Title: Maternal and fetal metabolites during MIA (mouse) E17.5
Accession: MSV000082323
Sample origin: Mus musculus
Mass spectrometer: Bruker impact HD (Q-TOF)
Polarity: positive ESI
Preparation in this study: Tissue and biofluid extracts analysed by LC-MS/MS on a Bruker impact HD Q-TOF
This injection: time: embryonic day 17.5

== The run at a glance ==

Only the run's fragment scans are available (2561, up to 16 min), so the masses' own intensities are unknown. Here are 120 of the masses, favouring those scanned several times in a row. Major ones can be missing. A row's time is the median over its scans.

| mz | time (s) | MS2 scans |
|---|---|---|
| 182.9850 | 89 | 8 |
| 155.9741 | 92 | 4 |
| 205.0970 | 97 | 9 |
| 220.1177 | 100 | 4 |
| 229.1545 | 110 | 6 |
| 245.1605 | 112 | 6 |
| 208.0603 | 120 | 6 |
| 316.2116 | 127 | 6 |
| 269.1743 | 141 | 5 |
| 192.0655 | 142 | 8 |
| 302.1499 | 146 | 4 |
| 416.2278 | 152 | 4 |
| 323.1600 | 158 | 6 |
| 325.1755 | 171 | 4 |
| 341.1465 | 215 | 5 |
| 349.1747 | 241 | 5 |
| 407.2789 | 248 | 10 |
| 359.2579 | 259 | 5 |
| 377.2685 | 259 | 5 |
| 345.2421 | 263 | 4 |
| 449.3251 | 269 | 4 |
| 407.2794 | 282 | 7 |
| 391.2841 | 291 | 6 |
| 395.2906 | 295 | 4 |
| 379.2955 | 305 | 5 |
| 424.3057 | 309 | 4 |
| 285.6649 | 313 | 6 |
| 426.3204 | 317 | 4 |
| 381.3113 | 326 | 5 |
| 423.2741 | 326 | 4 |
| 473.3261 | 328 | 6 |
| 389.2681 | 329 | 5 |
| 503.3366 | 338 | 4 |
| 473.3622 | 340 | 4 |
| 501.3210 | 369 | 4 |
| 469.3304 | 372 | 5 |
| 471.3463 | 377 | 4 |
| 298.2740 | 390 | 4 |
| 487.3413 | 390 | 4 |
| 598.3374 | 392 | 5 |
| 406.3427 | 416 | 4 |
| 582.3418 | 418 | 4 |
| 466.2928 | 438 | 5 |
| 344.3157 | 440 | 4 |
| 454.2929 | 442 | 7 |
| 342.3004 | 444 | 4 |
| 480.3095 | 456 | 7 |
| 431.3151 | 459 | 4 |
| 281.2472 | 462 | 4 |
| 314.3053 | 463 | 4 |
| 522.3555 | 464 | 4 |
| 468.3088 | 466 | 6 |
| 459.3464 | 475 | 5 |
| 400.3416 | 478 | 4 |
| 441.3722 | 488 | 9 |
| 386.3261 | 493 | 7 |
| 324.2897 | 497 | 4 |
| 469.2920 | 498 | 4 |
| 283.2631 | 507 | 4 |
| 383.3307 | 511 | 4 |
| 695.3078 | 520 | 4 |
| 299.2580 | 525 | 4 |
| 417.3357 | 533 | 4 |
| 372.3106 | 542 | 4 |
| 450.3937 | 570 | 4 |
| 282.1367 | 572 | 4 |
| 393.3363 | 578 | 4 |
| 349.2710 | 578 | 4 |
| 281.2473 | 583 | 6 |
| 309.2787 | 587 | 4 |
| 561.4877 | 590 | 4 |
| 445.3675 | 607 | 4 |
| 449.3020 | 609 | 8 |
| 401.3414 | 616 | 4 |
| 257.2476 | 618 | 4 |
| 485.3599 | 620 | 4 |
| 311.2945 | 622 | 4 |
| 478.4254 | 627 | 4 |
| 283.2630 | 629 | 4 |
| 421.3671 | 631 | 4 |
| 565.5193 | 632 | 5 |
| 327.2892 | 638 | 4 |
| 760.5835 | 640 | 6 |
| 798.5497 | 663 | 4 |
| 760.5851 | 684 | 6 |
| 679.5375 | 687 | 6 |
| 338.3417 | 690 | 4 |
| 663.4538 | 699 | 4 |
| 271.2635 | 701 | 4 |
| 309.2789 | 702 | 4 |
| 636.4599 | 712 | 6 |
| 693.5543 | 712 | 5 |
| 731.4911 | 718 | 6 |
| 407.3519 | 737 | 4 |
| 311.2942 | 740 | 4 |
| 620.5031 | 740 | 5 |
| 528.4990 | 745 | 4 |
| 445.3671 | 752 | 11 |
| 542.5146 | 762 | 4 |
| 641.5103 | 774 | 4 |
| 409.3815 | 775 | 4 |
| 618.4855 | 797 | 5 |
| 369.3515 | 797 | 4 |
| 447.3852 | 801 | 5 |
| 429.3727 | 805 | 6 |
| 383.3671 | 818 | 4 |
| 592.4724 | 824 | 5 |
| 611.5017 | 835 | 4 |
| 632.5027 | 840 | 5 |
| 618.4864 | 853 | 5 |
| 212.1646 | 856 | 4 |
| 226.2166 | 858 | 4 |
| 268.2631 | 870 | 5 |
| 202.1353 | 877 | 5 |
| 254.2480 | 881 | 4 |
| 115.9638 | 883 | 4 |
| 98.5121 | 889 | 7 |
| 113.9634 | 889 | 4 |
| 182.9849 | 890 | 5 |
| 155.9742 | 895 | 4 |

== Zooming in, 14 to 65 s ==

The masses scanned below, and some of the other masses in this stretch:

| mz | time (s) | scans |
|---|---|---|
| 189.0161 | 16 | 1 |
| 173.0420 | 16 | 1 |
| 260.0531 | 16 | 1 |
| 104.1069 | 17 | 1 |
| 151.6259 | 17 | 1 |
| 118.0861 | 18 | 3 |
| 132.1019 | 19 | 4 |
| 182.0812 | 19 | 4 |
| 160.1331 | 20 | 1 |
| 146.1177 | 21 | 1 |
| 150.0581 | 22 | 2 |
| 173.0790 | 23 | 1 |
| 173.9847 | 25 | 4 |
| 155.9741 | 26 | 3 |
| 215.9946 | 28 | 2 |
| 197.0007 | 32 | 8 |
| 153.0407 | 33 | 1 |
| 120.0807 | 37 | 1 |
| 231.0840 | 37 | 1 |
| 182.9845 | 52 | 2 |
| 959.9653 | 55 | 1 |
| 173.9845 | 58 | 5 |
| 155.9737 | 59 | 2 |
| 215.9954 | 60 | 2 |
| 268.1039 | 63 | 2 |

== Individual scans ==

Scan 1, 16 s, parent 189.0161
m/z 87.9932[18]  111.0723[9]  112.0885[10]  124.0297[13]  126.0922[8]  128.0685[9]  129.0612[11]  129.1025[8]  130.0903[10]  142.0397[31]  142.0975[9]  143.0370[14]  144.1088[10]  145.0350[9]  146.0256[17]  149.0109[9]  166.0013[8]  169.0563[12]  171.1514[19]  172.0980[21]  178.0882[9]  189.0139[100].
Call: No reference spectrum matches. No formula scored well.

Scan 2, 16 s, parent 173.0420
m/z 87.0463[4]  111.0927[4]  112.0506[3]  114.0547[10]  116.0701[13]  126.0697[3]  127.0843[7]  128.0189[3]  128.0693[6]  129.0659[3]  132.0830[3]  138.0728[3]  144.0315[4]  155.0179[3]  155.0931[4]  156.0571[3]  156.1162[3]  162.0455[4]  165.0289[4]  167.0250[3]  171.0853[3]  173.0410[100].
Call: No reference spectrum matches. No formula scored well. Low-mass fragments fit 112.0506 C4H6N3O+.

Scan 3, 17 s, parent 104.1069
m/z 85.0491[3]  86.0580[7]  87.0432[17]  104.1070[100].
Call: Tentative composition C5H14NO+. A better scan would help confirm this.

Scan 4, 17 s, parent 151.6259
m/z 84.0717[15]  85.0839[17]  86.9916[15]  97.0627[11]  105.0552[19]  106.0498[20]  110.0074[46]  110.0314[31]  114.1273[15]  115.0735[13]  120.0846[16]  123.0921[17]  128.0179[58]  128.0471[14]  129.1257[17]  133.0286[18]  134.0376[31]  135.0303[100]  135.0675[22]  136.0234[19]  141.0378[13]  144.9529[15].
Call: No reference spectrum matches. No formula scored well.

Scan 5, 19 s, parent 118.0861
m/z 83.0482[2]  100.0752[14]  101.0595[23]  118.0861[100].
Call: The ion is C5H12NO2+.
Annotated peaks: 118.0861 precursor; 101.0595 C5H9O2+ (loss of NH3); 100.0752 C5H10NO+ (loss of H2O); 83.0482 C5H7O+ (loss of H2O + NH3)

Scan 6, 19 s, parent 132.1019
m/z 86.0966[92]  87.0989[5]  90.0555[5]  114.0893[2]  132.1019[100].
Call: C6H14NO2+; most likely C6H13NO2 as [M+H]+. No structure assigned. Class: Carboxylic acids and derivatives.
Annotated peaks: 132.1019 precursor; 90.0555 C3H8NO2+ (loss of C3H6); 86.0966 C5H12N+ (loss of CH2O2)
Candidates for C6H13NO2 [M+H]+, with the chance of each: 2-(propylamino)propanoic acid, CCCNC(C)C(=O)O, p=0.10; Leucine, CC(C)CC(N)C(=O)O, p=0.09; not listed, p=0.81

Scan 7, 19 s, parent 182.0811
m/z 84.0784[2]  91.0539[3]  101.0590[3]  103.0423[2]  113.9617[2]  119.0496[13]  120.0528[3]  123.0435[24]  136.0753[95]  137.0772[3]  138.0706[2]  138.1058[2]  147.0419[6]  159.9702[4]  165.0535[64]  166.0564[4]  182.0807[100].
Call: Tyrosine, C9H11NO3, [M+H]+, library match (level 2). SMILES NC(Cc1ccc(O)cc1)C(=O)O. Class: Organic acids and derivatives / Carboxylic acids and derivatives.
Annotated peaks: 182.0807 precursor; 136.0753 C8H10NO+ (loss of CH2O2); 123.0435 C7H7O2+ (loss of C2H5NO); 119.0496 C8H7O+ (loss of CH5NO2); 91.0539 C7H7+ (loss of C2H5NO3)

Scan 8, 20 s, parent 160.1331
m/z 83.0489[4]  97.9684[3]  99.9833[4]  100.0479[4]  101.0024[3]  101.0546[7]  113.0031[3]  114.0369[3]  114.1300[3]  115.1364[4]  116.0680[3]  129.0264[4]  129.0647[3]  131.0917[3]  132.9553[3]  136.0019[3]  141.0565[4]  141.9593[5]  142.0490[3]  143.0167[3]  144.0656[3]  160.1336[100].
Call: Tentative composition C8H18NO2+.

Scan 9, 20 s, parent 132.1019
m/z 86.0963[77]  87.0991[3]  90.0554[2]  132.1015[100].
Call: C6H14NO2+; most likely C6H13NO2 as [M+H]+. No structure assigned. Class: Carboxylic acids and derivatives.
Annotated peaks: 132.1015 precursor; 86.0963 C5H12N+ (loss of CH2O2)
Candidates for C6H13NO2 [M+H]+, with the chance of each: 2-(propylamino)propanoic acid, CCCNC(C)C(=O)O, p=0.10; Leucine, CC(C)CC(N)C(=O)O, p=0.09; not listed, p=0.81

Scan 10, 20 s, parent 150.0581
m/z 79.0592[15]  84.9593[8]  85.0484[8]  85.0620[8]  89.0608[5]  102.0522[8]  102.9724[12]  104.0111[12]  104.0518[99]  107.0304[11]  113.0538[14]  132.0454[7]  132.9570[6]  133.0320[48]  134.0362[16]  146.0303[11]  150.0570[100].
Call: Likely Methionine, CSCCC(N)C(=O)O (C5H11NO2S, [M+H]+). Class: Carboxylic acids and derivatives. A better scan would help confirm this.
Annotated peaks: 150.0570 precursor; 133.0320 C5H9O2S+ (loss of NH3); 104.0518 C4H10NS+ (loss of CH2O2)
Candidates for C5H11NO2S [M+H]+, with the chance of each: Methionine, CSCCC(N)C(=O)O, p=0.85; not listed, p=0.15

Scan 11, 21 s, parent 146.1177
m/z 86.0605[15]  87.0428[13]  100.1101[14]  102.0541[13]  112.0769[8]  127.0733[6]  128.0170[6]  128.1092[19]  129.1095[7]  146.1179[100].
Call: The ion is C7H16NO2+.

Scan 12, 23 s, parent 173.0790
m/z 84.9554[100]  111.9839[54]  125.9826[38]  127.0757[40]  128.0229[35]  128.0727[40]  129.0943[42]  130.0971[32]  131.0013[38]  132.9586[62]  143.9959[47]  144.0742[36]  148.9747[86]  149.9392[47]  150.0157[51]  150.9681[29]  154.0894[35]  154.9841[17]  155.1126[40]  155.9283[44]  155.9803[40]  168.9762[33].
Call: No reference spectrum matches. No formula scored well.

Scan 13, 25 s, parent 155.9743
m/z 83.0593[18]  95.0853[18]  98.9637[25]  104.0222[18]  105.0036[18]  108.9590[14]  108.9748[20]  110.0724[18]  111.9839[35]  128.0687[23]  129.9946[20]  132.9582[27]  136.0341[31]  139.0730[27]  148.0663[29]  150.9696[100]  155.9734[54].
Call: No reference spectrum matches. No formula scored well. Neutral losses: CO2 to 111.9839.

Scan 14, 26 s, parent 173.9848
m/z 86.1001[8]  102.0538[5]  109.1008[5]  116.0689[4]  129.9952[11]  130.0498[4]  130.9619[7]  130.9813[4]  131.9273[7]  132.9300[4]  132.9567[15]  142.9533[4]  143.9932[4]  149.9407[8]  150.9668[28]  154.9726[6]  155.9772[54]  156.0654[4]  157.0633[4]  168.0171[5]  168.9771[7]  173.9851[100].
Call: Likely inorganic or metal-containing ion.

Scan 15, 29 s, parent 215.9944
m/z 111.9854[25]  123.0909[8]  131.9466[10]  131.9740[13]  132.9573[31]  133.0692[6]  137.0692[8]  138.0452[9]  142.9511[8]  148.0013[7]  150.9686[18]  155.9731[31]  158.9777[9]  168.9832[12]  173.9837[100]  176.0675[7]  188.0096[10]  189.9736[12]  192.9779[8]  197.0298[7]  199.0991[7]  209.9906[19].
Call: Likely inorganic or metal-containing ion.

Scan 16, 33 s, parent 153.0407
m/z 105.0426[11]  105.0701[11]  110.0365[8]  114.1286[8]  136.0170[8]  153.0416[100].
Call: Tentative composition C5H5N4O2+.

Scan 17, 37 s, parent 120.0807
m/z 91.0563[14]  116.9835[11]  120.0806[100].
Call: The ion is C8H10N+. A better scan would help confirm this.

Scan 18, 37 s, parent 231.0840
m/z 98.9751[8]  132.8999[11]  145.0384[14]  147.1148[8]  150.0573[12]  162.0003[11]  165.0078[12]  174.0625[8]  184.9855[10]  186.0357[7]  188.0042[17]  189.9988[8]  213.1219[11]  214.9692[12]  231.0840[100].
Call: Tentative composition C8H16NaO6+. This ion alone may not settle the call.

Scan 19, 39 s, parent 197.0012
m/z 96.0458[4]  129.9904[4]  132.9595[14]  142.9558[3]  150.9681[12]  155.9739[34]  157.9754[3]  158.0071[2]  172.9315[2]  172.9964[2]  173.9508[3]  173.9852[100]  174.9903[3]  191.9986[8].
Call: Likely inorganic or metal-containing ion.

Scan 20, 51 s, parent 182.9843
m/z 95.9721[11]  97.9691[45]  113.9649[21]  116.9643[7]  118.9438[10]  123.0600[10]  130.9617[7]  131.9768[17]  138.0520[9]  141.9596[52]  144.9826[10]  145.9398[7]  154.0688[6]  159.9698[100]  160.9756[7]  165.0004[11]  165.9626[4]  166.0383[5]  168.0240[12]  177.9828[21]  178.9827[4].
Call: Likely inorganic or metal-containing ion.

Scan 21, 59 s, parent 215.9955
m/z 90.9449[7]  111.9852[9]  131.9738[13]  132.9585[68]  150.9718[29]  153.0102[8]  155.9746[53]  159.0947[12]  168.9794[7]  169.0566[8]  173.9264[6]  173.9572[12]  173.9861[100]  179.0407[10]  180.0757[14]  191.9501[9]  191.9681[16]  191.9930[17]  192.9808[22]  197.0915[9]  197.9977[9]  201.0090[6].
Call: Likely inorganic or metal-containing ion.

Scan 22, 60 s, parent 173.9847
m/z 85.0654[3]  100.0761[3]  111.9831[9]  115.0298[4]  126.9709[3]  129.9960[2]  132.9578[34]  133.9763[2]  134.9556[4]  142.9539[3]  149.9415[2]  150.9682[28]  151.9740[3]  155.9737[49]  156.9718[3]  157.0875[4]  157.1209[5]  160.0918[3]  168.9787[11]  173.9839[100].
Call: Likely inorganic or metal-containing ion.

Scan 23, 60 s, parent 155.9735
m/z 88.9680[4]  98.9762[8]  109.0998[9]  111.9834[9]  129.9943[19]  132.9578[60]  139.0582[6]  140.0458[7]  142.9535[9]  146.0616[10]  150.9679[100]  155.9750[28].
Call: Likely inorganic or metal-containing ion.

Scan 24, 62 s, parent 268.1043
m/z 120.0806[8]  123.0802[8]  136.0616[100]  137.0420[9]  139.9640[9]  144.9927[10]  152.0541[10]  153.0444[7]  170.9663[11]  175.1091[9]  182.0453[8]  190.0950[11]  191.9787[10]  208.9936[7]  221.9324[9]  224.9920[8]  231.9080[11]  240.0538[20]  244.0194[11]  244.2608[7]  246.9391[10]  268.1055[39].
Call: [M+H]+ of C10H13N5O4; a weak lead is Adenosine, Nc1ncnc2c1ncn2C1OC(CO)C(O)C1O or something close to it.
Annotated peaks: 268.1055 precursor; 136.0616 C5H6N5+; 120.0806 C8H10N+
Candidates for C10H13N5O4 [M+H]+, with the chance of each: Adenosine, Nc1ncnc2c1ncn2C1OC(CO)C(O)C1O, p=0.34; 2-(6-aminopurin-9-yl)oxane-3,4,5-triol, Nc1ncnc2c1ncn2C1OCC(O)C(O)C1O, p=0.04; 2-(hydroxymethyl)-5-(2-imino-1H-purin-9-yl)oxolane-3,4-diol, N=c1nc2c(c[nH]1)ncn2C1OC(CO)C(O)C1O, p=0.04; not listed, p=0.58

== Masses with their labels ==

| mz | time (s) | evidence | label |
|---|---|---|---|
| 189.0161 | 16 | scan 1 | no label |
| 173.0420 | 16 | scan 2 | no label |
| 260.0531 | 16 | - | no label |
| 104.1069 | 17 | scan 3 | tentatively C5H14NO+ |
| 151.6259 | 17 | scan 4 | no label |
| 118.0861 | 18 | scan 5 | C5H12NO2+ |
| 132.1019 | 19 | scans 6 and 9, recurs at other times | probably C6H13NO2 [M+H]+ (perhaps background, or a peak's tail) |
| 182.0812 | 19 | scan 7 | putatively Tyrosine, C9H11NO3 [M+H]+ |
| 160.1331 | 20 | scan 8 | tentatively C8H18NO2+ |
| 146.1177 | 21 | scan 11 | probably C7H16NO2+ |
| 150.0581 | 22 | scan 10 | likely Methionine, C5H11NO2S [M+H]+ |
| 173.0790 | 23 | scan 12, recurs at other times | no label (perhaps background, or a peak's tail) |
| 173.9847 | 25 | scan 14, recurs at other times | probably an inorganic or metal-containing ion (perhaps background, or a peak's tail) |
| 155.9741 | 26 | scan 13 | no label |
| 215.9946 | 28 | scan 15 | probably an inorganic or metal-containing ion |
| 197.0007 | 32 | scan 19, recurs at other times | probably an inorganic or metal-containing ion (perhaps background, or a peak's tail) |
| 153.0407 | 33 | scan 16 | tentatively C5H5N4O2+ |
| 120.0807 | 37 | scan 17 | probably C8H10N+ |
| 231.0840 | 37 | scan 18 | tentatively C8H16NaO6+ |
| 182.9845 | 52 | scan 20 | probably an inorganic or metal-containing ion |
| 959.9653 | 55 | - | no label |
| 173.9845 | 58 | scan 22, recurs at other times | probably an inorganic or metal-containing ion (perhaps background, or a peak's tail) |
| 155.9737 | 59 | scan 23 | probably an inorganic or metal-containing ion |
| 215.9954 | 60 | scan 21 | probably an inorganic or metal-containing ion |
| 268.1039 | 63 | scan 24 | tentatively Adenosine or an isomer, C10H13N5O4 [M+H]+ |